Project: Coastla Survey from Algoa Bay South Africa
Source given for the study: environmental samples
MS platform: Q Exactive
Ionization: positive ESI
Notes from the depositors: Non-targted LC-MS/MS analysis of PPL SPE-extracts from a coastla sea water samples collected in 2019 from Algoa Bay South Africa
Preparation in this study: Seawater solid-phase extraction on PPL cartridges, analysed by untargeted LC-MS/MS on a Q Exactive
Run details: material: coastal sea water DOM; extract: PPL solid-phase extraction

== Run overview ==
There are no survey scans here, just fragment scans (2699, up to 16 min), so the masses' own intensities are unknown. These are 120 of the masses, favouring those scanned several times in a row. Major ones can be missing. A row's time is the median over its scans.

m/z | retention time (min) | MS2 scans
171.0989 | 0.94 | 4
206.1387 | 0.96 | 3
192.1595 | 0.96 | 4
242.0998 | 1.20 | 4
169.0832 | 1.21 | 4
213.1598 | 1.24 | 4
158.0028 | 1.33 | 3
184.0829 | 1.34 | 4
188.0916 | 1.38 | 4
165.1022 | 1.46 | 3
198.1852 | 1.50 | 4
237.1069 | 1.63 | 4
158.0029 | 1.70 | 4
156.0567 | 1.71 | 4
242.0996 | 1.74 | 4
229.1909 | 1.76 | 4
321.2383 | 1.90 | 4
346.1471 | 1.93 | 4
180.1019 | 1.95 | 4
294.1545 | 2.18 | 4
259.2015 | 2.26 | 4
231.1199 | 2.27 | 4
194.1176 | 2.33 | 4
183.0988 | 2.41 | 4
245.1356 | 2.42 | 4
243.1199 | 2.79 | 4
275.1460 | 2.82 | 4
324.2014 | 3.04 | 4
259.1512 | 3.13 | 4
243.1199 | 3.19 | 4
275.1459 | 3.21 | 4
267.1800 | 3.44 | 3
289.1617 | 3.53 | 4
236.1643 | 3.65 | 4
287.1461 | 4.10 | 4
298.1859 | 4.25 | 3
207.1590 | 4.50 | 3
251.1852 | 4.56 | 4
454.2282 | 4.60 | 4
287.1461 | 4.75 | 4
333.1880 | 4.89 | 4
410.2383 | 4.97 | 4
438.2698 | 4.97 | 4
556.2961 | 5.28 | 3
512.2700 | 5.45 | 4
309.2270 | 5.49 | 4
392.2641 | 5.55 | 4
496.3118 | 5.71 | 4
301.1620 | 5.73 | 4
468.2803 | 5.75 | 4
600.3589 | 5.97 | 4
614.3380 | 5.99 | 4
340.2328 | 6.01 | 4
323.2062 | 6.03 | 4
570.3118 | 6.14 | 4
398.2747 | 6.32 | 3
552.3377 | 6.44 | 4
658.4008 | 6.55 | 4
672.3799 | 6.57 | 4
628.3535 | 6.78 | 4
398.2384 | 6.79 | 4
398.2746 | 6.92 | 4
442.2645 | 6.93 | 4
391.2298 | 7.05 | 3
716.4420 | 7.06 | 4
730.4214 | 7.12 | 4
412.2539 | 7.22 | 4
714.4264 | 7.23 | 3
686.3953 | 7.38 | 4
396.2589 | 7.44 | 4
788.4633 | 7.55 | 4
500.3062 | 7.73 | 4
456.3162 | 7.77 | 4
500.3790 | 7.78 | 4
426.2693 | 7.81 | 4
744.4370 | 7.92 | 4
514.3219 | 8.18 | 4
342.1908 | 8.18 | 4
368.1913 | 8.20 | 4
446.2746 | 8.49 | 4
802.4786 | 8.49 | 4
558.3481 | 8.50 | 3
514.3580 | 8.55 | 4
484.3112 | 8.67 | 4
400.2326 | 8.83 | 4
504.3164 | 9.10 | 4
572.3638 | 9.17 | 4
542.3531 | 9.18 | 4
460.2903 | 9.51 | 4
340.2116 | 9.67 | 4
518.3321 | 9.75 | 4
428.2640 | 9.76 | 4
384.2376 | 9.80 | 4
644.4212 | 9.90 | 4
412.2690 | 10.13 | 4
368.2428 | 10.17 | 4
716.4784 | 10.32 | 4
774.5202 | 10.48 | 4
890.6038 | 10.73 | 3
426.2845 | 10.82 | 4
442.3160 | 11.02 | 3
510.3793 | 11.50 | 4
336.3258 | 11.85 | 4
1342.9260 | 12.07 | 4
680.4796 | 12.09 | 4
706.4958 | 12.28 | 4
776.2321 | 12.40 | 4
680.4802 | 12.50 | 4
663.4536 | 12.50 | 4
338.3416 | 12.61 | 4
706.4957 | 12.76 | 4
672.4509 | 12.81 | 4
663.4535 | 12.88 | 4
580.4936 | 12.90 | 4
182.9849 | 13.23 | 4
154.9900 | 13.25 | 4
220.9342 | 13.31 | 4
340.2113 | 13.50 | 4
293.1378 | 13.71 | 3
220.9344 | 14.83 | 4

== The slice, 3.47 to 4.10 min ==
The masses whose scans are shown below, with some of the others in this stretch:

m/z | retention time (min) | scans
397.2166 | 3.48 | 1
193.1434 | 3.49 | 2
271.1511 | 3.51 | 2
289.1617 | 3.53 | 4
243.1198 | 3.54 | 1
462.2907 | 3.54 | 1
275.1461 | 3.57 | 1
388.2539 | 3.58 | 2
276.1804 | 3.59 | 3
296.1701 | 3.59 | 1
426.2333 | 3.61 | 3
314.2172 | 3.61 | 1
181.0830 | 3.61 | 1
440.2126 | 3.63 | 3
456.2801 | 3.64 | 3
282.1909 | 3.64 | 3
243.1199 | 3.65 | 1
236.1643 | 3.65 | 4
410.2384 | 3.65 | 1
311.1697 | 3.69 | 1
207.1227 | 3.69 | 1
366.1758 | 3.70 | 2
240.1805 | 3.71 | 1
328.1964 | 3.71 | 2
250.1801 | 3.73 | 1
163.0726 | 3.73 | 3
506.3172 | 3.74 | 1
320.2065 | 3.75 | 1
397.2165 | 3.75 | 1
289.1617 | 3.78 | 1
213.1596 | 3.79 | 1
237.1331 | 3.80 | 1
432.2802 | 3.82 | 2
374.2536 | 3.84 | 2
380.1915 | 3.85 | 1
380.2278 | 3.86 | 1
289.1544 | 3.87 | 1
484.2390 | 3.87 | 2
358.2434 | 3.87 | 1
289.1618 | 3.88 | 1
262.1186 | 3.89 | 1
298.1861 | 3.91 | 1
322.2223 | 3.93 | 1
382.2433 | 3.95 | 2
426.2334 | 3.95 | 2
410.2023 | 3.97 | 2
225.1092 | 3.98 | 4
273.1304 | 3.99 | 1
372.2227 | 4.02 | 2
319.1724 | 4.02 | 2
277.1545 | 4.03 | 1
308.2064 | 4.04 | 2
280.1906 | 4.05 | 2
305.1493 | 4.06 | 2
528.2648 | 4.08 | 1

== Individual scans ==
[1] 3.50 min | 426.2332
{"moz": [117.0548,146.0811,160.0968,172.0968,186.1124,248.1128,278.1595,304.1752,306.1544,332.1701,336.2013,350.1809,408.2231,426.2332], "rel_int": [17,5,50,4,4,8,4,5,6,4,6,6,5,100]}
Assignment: Tentative composition C18H36NO10+.
Assigned peaks: 117.0548 C5H9O3+ | 146.0811 C6H12NO3+ | 160.0968 C7H14NO3+ | 172.0968 C8H14NO3+ | 186.1124 C9H16NO3+ | 248.1128 C10H18NO6+ | 278.1595 C12H24NO6+ | 304.1752 C14H26NO6+ | 306.1544 C13H24NO7+ | 332.1701 C15H26NO7+ | 336.2013 C15H30NO7+ (C3H6O3 lost) | 350.1809 C15H28NO8+ (C3H8O2 lost) | 408.2231 C18H34NO9+ (H2O lost) | 426.2332 precursor

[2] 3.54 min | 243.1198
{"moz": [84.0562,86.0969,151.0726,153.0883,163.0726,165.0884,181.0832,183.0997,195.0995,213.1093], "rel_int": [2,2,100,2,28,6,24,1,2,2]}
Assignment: Tentative composition C8H15N6O3+.
Assigned peaks: 163.0726 C6H7N6+ | 165.0884 C6H9N6+ (C2H6O3 lost) | 181.0832 C6H9N6O+ (C2H6O2 lost)

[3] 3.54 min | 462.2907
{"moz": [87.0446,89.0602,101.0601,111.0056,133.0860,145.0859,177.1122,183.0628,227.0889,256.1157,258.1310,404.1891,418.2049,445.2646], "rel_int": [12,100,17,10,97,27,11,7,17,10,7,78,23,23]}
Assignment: Ion C19H44NO11+, likely [M+NH4]+ of C19H40O11; structure open.
Assigned peaks: 87.0446 C4H7O2+ | 89.0602 C4H9O2+ | 101.0601 C5H9O2+ | 133.0860 C6H13O3+ | 145.0859 C7H13O3+ | 177.1122 C8H17O4+ | 445.2646 C19H41O11+ (NH3 lost)

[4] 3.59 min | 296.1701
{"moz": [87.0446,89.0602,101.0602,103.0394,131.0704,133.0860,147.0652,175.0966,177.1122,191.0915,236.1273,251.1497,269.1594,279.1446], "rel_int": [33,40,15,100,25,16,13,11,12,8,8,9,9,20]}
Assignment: Ion formula C12H26NO7+; adduct and structure open.
Assigned peaks: 87.0446 C4H7O2+ | 89.0602 C4H9O2+ | 101.0602 C5H9O2+ | 103.0394 C4H7O3+ | 131.0704 C6H11O3+ | 133.0860 C6H13O3+ | 147.0652 C6H11O4+ | 175.0966 C8H15O4+ | 177.1122 C8H17O4+ | 191.0915 C8H15O5+ | 251.1497 C11H23O6+ (CH3NO lost) | 269.1594 C11H25O7+ (HCN lost) | 279.1446 C12H23O7+ (NH3 lost)

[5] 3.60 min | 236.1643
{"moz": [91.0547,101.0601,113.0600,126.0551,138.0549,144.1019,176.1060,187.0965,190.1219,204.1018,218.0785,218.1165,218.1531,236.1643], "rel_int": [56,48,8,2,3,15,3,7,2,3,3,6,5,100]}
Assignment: Ion formula C14H22NO2+; adduct and structure open.
Ranked candidates: benzyl-(4-methoxy-4-oxobutyl)-dimethylazanium, COC(=O)CCC[N+](C)(C)Cc1ccccc1 as [M]+: 0.24 | 5-(1-phenylpropan-2-ylamino)pentanoic acid, CC(Cc1ccccc1)NCCCCC(=O)O as [M+H]+: 0.05 | other: 0.71
Assigned peaks: 91.0547 C7H7+ | 101.0601 C5H9O2+ | 113.0600 C6H9O2+ | 138.0549 C7H8NO2+ (C7H14 lost) | 144.1019 C7H14NO2+ (C7H8 lost) | 236.1643 precursor

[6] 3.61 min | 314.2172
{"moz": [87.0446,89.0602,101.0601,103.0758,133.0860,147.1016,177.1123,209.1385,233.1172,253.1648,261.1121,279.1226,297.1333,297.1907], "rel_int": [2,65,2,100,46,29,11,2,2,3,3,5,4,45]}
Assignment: Ion C13H32NO7+, likely [M+NH4]+ of C13H28O7; structure open.
Ranked candidates for C13H28O7 [M+NH4]+: hexaethylene glycol monomethyl ether, COCCOCCOCCOCCOCCOCCO: 0.46 | other: 0.54
Assigned peaks: 89.0602 C4H9O2+ | 103.0758 C5H11O2+ | 133.0860 C6H13O3+ | 147.1016 C7H15O3+ | 297.1907 C13H29O7+ (NH3 lost)

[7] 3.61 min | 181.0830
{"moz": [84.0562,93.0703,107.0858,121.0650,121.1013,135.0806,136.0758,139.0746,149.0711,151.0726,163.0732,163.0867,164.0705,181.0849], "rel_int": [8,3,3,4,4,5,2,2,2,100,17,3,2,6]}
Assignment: Tentative composition C8H14NaO3+. May be an in-source fragment.
Assigned peaks: 151.0726 C7H12NaO2+ (CH2O lost) | 163.0732 C8H12NaO2+ (H2O lost) | 181.0849 precursor

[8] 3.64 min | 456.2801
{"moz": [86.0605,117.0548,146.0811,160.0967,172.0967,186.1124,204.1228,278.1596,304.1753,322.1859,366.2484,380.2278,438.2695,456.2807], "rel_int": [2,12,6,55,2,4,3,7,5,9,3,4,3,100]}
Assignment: Tentative composition C20H42NO10+.
Assigned peaks: 86.0605 C4H8NO+ | 117.0548 C5H9O3+ | 146.0811 C6H12NO3+ | 160.0967 C7H14NO3+ | 172.0967 C8H14NO3+ | 186.1124 C9H16NO3+ | 204.1228 C9H18NO4+ | 278.1596 C12H24NO6+ | 322.1859 C14H28NO7+ | 366.2484 C17H36NO7+ (C3H6O3 lost) | 380.2278 C17H34NO8+ (C3H8O2 lost) | 438.2695 C20H40NO9+ (H2O lost) | 456.2807 precursor

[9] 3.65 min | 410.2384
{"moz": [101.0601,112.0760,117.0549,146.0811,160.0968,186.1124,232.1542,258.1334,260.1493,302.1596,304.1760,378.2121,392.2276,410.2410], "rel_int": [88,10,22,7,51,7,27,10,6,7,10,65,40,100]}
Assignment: Precursor ion composition C18H36NO9+; no structure assigned.
Assigned peaks: 101.0601 C5H9O2+ | 112.0760 C6H10NO+ | 117.0549 C5H9O3+ | 146.0811 C6H12NO3+ | 160.0968 C7H14NO3+ | 186.1124 C9H16NO3+ | 232.1542 C11H22NO4+ | 260.1493 C12H22NO5+ | 304.1760 C14H26NO6+ | 378.2121 C17H32NO8+ (CH4O lost) | 392.2276 C18H34NO8+ (H2O lost) | 410.2410 precursor

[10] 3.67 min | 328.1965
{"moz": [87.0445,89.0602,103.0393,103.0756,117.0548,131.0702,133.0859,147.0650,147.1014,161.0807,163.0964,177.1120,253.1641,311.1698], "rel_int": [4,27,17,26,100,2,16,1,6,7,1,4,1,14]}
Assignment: [M+NH4]+ of C13H26O8, probably COC(=O)COCCOCCOCCOCCOCCO.
Ranked candidates for C13H26O8 [M+NH4]+: COC(=O)COCCOCCOCCOCCOCCO: 0.72 | other: 0.28
Assigned peaks: 87.0445 C4H7O2+ | 89.0602 C4H9O2+ | 103.0393 C4H7O3+ | 103.0756 C5H11O2+ | 117.0548 C5H9O3+ | 133.0859 C6H13O3+ | 147.1014 C7H15O3+ | 161.0807 C7H13O4+ | 177.1120 C8H17O4+ | 311.1698 C13H27O8+ (NH3 lost)

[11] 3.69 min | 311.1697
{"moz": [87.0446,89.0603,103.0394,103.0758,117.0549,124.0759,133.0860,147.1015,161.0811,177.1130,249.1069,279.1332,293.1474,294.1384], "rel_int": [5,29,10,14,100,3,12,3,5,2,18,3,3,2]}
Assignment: Elutes with scan 10, and the two masses fit one molecule, C13H26O8, as [M+NH4]+ there and [M+H]+ here. Tentatively COC(=O)COCCOCCOCCOCCOCCO (C13H26O8, [M+H]+). Likely class: Carboxylic acids and derivatives.
Ranked candidates for C13H26O8 [M+H]+: COC(=O)COCCOCCOCCOCCOCCO: 0.60 | other: 0.40
Assigned peaks: 87.0446 C4H7O2+ | 89.0603 C4H9O2+ | 103.0394 C4H7O3+ | 103.0758 C5H11O2+ | 117.0549 C5H9O3+ | 133.0860 C6H13O3+ | 161.0811 C7H13O4+

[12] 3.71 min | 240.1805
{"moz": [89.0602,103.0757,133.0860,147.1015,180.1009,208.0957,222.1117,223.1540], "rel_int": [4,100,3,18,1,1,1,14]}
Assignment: [M+NH4]+ of C10H22O5: Tetraglyme, COCCOCCOCCOCCOC. Likely class: Organooxygen compounds.
Ranked candidates for C10H22O5 [M+NH4]+: Tetraglyme, COCCOCCOCCOCCOC: 0.97 | other: 0.03
Assigned peaks: 103.0757 C5H11O2+ | 147.1015 C7H15O3+ | 223.1540 C10H23O5+ (NH3 lost)

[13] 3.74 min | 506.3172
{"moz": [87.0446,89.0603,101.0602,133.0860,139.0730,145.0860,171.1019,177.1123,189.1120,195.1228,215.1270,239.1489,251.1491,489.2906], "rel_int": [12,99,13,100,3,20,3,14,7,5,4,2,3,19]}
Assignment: Level 3: related to the [M+NH4]+ ion of undecaethylene glycol, OCCOCCOCCOCCOCCOCCOCCOCCOCCOCCOCCO, with -CH2 (-14.0157 Da). 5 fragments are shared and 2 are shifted. So [M+NH4]+ of C21H44O12. The link is tentative.
Assigned peaks: 87.0446 C4H7O2+ | 89.0603 C4H9O2+ | 133.0860 C6H13O3+ | 177.1123 C8H17O4+ | 489.2906 C21H45O12+ (NH3 lost)

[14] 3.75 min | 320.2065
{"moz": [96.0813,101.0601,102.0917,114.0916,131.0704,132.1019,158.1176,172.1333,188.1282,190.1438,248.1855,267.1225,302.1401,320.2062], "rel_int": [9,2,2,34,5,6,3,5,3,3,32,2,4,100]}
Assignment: Ion formula C15H30NO6+; adduct and structure open.
Assigned peaks: 96.0813 C6H10N+ | 101.0601 C5H9O2+ | 102.0917 C5H12NO+ | 114.0916 C6H12NO+ | 131.0704 C6H11O3+ | 132.1019 C6H14NO2+ | 158.1176 C8H16NO2+ | 172.1333 C9H18NO2+ | 188.1282 C9H18NO3+ | 190.1438 C9H20NO3+ | 248.1855 C12H26NO4+ (C3H4O2 lost) | 320.2062 precursor

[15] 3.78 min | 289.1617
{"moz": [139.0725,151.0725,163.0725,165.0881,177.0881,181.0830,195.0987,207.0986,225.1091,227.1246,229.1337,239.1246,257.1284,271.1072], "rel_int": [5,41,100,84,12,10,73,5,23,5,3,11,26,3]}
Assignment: Ion C10H21N6O4+, likely [M+H]+ of C10H20N6O4; structure open.
Ranked candidates for C10H20N6O4 [M+H]+: COCNc1nc(NCOC)nc(N(CO)COC)n1: 0.33 | COCN(CO)c1nc(N)nc(N(COC)COC)n1: 0.23 | other: 0.44
Assigned peaks: 163.0725 C5H11N2O4+ | 165.0881 C5H13N2O4+ | 195.0987 C7H11N6O+ | 207.0986 C8H11N6O+ | 225.1091 C8H13N6O2+ | 227.1246 C8H15N6O2+ (C2H6O2 lost) | 239.1246 C9H15N6O2+

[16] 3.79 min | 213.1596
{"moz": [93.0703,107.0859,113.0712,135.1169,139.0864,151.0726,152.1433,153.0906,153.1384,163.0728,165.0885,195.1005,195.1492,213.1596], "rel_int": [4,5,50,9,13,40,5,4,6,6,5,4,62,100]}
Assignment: Ion C11H21N2O2+, likely [M+H]+ of C11H20N2O2; structure open.
Ranked candidates for C11H20N2O2 [M+H]+: 4-methyl-5-(6-oxoheptyl)imidazolidin-2-one, CC(=O)CCCCCC1NC(=O)NC1C: 0.33 | other: 0.67
Assigned peaks: 93.0703 C7H9+ | 107.0859 C8H11+ | 113.0712 C5H9N2O+ | 135.1169 C10H15+ (CH6N2O2 lost) | 139.0864 C7H11N2O+ (C4H10O lost) | 152.1433 C10H18N+ (CH3NO2 lost) | 153.0906 C9H13O2+ (C2H8N2 lost) | 153.1384 C9H17N2+ (C2H4O2 lost) | 195.1492 C11H19N2O+ (H2O lost) | 213.1596 precursor

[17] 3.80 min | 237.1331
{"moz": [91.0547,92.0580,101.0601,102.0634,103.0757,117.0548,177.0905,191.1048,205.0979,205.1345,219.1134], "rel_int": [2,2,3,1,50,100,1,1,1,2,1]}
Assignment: Ion C10H21O6+, likely [M+H]+ of C10H20O6; structure open.
Ranked candidates for C10H20O6 [M+H]+: methyl 2-[2-[2-(2-methoxyethoxy)ethoxy]ethoxy]acetate, COCCOCCOCCOCC(=O)OC: 0.39 | 2-[2-(2-methoxyethoxy)ethoxy]ethyl 2-methoxyacetate, COCCOCCOCCOC(=O)COC: 0.24 | other: 0.37
Assigned peaks: 103.0757 C5H11O2+ | 117.0548 C5H9O3+

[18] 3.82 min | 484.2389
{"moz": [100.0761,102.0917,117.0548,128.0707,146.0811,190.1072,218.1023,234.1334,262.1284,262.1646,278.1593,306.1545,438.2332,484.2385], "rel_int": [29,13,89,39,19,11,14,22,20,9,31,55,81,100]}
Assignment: Ion formula C20H38NO12+; adduct and structure open.
Assigned peaks: 100.0761 C5H10NO+ | 102.0917 C5H12NO+ | 117.0548 C5H9O3+ | 128.0707 C6H10NO2+ | 146.0811 C6H12NO3+ | 190.1072 C8H16NO4+ | 218.1023 C9H16NO5+ | 234.1334 C10H20NO5+ | 262.1284 C11H20NO6+ | 262.1646 C12H24NO5+ | 278.1593 C12H24NO6+ | 306.1545 C13H24NO7+ | 438.2332 C19H36NO10+ (CH2O2 lost) | 484.2385 precursor

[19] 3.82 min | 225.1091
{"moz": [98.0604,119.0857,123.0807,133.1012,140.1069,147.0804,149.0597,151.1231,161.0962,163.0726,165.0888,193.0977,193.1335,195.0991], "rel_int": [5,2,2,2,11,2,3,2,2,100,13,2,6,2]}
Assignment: Tentative composition C10H18NaO4+. This spectrum alone may not be enough to confirm it.
Assigned peaks: 163.0726 C8H12NaO2+ (C2H6O2 lost) | 165.0888 C8H14NaO2+ (C2H4O2 lost)

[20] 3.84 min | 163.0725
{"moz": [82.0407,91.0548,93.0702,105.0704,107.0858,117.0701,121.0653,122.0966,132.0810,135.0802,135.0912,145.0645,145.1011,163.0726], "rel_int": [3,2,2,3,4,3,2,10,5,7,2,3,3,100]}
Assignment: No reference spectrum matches. Formula: undetermined. Fragments with one fitting formula: 121.0653 C8H9O+, 107.0858 C8H11+, 93.0702 C7H9+.

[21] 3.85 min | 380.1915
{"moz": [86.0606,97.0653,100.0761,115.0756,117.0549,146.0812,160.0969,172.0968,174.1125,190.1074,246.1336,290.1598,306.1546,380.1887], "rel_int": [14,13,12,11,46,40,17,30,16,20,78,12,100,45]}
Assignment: Ion C16H30NO9+, likely [M+H]+ of C16H29NO9; structure open.
Assigned peaks: 86.0606 C4H8NO+ | 97.0653 C6H9O+ | 100.0761 C5H10NO+ | 115.0756 C6H11O2+ | 117.0549 C5H9O3+ | 146.0812 C6H12NO3+ | 160.0969 C7H14NO3+ | 172.0968 C8H14NO3+ | 174.1125 C8H16NO3+ | 190.1074 C8H16NO4+ | 246.1336 C11H20NO5+ | 290.1598 C13H24NO6+ (C3H6O3 lost) | 306.1546 C13H24NO7+ (C3H6O2 lost) | 380.1887 precursor

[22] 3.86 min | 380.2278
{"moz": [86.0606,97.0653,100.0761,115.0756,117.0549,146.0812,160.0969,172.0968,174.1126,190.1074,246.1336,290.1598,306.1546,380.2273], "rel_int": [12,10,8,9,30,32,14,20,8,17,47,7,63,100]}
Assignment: Tentative composition C17H34NO8+.
Assigned peaks: 86.0606 C4H8NO+ | 97.0653 C6H9O+ | 100.0761 C5H10NO+ | 115.0756 C6H11O2+ | 117.0549 C5H9O3+ | 146.0812 C6H12NO3+ | 160.0969 C7H14NO3+ | 172.0968 C8H14NO3+ | 174.1126 C8H16NO3+ | 190.1074 C8H16NO4+ | 246.1336 C11H20NO5+ | 290.1598 C13H24NO6+ (C4H10O2 lost) | 306.1546 C13H24NO7+ (C4H10O lost) | 380.2273 precursor

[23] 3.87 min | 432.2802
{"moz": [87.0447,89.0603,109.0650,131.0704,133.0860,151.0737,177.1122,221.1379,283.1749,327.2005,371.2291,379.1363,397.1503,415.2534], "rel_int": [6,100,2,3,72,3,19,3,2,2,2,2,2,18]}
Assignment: [M+NH4]+ of C18H38O10, probably Nonaethylene glycol, OCCOCCOCCOCCOCCOCCOCCOCCOCCO.
Ranked candidates for C18H38O10 [M+NH4]+: Nonaethylene glycol, OCCOCCOCCOCCOCCOCCOCCOCCOCCO: 0.88 | other: 0.12
Assigned peaks: 87.0447 C4H7O2+ | 89.0603 C4H9O2+ | 133.0860 C6H13O3+ | 177.1122 C8H17O4+ | 415.2534 C18H39O10+ (NH3 lost)

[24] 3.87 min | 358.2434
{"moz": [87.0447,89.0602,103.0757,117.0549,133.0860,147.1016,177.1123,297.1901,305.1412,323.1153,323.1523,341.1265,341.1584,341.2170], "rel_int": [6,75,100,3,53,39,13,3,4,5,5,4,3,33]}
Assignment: [M+NH4]+ of C15H32O8, probably COCCOCCOCCOCCOCCOCCOCCO.
Ranked candidates for C15H32O8 [M+NH4]+: COCCOCCOCCOCCOCCOCCOCCO: 0.75 | other: 0.25
Assigned peaks: 87.0447 C4H7O2+ | 89.0602 C4H9O2+ | 103.0757 C5H11O2+ | 133.0860 C6H13O3+ | 147.1016 C7H15O3+ | 177.1123 C8H17O4+ | 341.2170 C15H33O8+ (NH3 lost)

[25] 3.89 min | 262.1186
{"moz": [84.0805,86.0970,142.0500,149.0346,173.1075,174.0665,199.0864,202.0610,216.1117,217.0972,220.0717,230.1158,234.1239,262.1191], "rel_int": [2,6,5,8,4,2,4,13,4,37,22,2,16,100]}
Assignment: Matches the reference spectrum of Imazapyr. Formula C13H15N3O3, ion [M+H]+, structure CC(C)C1(C)N=C(c2ncccc2C(=O)O)NC1=O.
Assigned peaks: 86.0970 C5H12N+ | 149.0346 C7H5N2O2+ | 173.1075 C11H13N2+ (C2H3NO3 lost) | 174.0665 C9H8N3O+ (C4H8O2 lost) | 199.0864 C12H11N2O+ (CH5NO2 lost) | 202.0610 C10H8N3O2+ (C3H8O lost) | 217.0972 C12H13N2O2+ (CH3NO lost) | 220.0717 C10H10N3O3+ (C3H6 lost) | 234.1239 C12H16N3O2+ (CO lost) | 262.1191 precursor

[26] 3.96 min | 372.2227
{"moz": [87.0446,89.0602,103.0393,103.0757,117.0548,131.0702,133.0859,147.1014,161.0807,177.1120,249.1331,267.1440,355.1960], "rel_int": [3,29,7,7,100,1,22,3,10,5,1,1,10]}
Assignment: [M+NH4]+ of C15H30O9, probably COC(=O)COCCOCCOCCOCCOCCOCCO.
Ranked candidates for C15H30O9 [M+NH4]+: COC(=O)COCCOCCOCCOCCOCCOCCO: 0.73 | O=C(O)CCOCCOCCOCCOCCOCCOCCO: 0.05 | other: 0.22
Assigned peaks: 89.0602 C4H9O2+ | 103.0393 C4H7O3+ | 103.0757 C5H11O2+ | 117.0548 C5H9O3+ | 133.0859 C6H13O3+ | 161.0807 C7H13O4+ | 177.1120 C8H17O4+ | 355.1960 C15H31O9+ (NH3 lost)

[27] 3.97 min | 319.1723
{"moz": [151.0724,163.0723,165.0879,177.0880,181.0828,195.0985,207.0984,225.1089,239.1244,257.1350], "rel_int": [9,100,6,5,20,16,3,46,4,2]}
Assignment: Tentatively COCN(CO)c1nc(NCO)nc(N(COC)COC)n1 or a related isomer (C11H22N6O5, [M+H]+).
Ranked candidates for C11H22N6O5 [M+H]+: COCN(CO)c1nc(NCO)nc(N(COC)COC)n1: 0.30 | COCNc1nc(N(CO)COC)nc(N(CO)COC)n1: 0.24 | other: 0.46
Assigned peaks: 177.0880 C6H13N2O4+ | 181.0828 C5H13N2O5+ | 195.0985 C6H15N2O5+ | 225.1089 C8H13N6O2+

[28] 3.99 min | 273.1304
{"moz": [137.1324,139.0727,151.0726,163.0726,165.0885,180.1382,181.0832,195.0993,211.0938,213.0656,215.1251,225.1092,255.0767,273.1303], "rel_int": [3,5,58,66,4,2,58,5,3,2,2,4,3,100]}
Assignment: Ion C11H22NaO6+, likely [M+Na]+ of C11H22O6; structure open. This ion alone may not settle the call.
Assigned peaks: 137.1324 C10H17+ | 139.0727 C6H12NaO2+ | 151.0726 C7H12NaO2+ | 165.0885 C8H14NaO2+ | 181.0832 C8H14NaO3+ (C3H8O3 lost) | 195.0993 C9H16NaO3+ (C2H6O3 lost) | 211.0938 C9H16NaO4+ (C2H6O2 lost) | 225.1092 C10H18NaO4+ (CH4O2 lost) | 273.1303 precursor

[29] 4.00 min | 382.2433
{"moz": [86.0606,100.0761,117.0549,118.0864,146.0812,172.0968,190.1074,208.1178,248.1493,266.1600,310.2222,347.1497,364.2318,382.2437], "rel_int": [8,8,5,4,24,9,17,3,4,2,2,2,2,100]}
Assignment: Tentative composition C17H36NO8+. This ion alone may not settle the call.
Assigned peaks: 86.0606 C4H8NO+ | 100.0761 C5H10NO+ | 117.0549 C5H9O3+ | 118.0864 C5H12NO2+ | 146.0812 C6H12NO3+ | 172.0968 C8H14NO3+ | 190.1074 C8H16NO4+ | 208.1178 C8H18NO5+ | 248.1493 C11H22NO5+ | 266.1600 C11H24NO6+ | 310.2222 C14H32NO6+ (C3H4O2 lost) | 382.2437 precursor

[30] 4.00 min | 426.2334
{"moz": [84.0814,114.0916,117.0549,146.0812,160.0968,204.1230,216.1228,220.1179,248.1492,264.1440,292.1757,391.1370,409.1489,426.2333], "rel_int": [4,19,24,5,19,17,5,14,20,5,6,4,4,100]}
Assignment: Tentative composition C18H36NO10+. This scan alone may not settle the call.
Assigned peaks: 84.0814 C5H10N+ | 114.0916 C6H12NO+ | 117.0549 C5H9O3+ | 146.0812 C6H12NO3+ | 160.0968 C7H14NO3+ | 204.1230 C9H18NO4+ | 216.1228 C10H18NO4+ | 220.1179 C9H18NO5+ | 248.1492 C11H22NO5+ | 264.1440 C11H22NO6+ | 292.1757 C13H26NO6+ | 426.2333 precursor

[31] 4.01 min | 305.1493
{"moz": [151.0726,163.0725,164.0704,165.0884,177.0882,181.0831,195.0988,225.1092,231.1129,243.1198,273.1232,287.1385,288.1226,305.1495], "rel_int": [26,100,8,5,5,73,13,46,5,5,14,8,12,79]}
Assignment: Ion C16H21N2O4+, likely [M+H]+ of C16H20N2O4; structure open. This scan alone may not settle the call.
Ranked candidates for C16H20N2O4 [M+H]+: Tomaymycin, CC=C1CC2C(OC)Nc3cc(O)c(OC)cc3C(=O)N2C1: 0.34 | other: 0.66
Assigned peaks: 151.0726 C4H11N2O4+ | 163.0725 C5H11N2O4+ | 164.0704 C9H10NO2+ | 177.0882 C6H13N2O4+ | 231.1129 C13H15N2O2+ (C3H6O2 lost) | 273.1232 C15H17N2O3+ (CH4O lost) | 287.1385 C16H19N2O3+ (H2O lost) | 288.1226 C16H18NO4+ (NH3 lost) | 305.1495 precursor

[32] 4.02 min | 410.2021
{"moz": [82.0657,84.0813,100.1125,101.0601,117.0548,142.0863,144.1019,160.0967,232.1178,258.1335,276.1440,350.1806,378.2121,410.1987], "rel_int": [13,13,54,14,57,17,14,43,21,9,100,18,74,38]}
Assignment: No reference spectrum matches. Tentative formulas, best first: C17H32NO10+, score 0.89. Under C17H32NO10+: fragment formulas: 350.1806 C15H28NO8+, 276.1440 C12H22NO6+, 258.1335 C12H20NO5+, 232.1178 C10H18NO5+, 160.0967 C7H14NO3+, 117.0548 C5H9O3+, 101.0601 C5H9O2+.

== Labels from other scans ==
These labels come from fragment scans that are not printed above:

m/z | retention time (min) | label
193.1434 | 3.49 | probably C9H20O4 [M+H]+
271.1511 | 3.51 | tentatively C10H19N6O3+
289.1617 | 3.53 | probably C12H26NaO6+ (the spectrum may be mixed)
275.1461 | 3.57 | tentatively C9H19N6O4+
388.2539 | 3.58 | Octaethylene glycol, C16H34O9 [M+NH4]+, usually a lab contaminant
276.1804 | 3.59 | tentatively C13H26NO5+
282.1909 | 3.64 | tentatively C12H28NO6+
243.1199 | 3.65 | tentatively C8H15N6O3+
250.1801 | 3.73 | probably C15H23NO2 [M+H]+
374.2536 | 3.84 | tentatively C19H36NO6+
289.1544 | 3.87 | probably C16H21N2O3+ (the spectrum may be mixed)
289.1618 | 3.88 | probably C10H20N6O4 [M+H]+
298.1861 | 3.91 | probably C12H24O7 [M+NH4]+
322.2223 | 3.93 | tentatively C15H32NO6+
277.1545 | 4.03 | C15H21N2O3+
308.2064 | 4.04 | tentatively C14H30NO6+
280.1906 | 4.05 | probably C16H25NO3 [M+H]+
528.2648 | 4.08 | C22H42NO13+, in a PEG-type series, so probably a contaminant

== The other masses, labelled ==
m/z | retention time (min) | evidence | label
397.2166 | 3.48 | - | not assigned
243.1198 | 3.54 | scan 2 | tentatively C8H15N6O3+
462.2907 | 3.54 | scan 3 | probably C19H40O11 [M+NH4]+
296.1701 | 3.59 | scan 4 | C12H26NO7+
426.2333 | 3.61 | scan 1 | tentatively C18H36NO10+
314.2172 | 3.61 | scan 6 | probably C13H28O7 [M+NH4]+
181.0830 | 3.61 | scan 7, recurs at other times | tentatively C8H14NaO3+ (perhaps background, or a peak's tail)
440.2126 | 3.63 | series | probably an ethoxylated polymer, one of a series 44.026 Da apart in neutral mass
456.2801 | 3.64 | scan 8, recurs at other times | tentatively C20H42NO10+ (perhaps background, or a peak's tail)
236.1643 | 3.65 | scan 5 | C14H22NO2+
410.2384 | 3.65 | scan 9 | C18H36NO9+
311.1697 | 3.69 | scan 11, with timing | probably [M+H]+ of the molecule that gives 328.1964 (likely COC(=O)COCCOCCOCCOCCOCCO), usually a lab contaminant
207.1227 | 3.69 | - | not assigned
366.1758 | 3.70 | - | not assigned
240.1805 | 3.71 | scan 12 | Tetraglyme, C10H22O5 [M+NH4]+, usually a lab contaminant
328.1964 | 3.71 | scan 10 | likely COC(=O)COCCOCCOCCOCCOCCO, C13H26O8 [M+NH4]+, usually a lab contaminant
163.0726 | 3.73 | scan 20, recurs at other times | not assigned (perhaps background, or a peak's tail)
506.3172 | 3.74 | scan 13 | probably C21H44O12 [M+NH4]+
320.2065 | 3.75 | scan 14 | C15H30NO6+
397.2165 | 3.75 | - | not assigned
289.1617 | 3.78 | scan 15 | probably C10H20N6O4 [M+H]+
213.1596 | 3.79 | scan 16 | probably C11H20N2O2 [M+H]+
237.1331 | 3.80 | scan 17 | probably C10H20O6 [M+H]+
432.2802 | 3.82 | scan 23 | likely Nonaethylene glycol, C18H38O10 [M+NH4]+, usually a lab contaminant
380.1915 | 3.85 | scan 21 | probably C16H29NO9 [M+H]+
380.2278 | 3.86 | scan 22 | tentatively C17H34NO8+
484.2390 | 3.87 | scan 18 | C20H38NO12+, in a PEG-type series, so probably a contaminant
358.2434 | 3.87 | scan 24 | likely COCCOCCOCCOCCOCCOCCOCCO, C15H32O8 [M+NH4]+, usually a lab contaminant
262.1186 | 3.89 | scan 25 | putatively Imazapyr, C13H15N3O3 [M+H]+
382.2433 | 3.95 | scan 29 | tentatively C17H36NO8+
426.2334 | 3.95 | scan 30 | tentatively C18H36NO10+
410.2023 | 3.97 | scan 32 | not assigned
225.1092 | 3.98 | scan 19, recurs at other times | tentatively C10H18NaO4+ (perhaps background, or a peak's tail)
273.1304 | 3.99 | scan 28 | probably C11H22O6 [M+Na]+
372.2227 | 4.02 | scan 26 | likely COC(=O)COCCOCCOCCOCCOCCOCCO, C15H30O9 [M+NH4]+, usually a lab contaminant
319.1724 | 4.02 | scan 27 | tentatively COCN(CO)c1nc(NCO)nc(N(COC)COC)n1 or an isomer, C11H22N6O5 [M+H]+, usually a lab contaminant
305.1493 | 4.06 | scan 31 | probably C16H20N2O4 [M+H]+

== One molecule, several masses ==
- At 3.71 min, 2 masses probably come from one molecule, likely COC(=O)COCCOCCOCCOCCOCCO (C13H26O8), usually a lab contaminant: 328.1964 [M+NH4]+ and 311.1697 [M+H]+.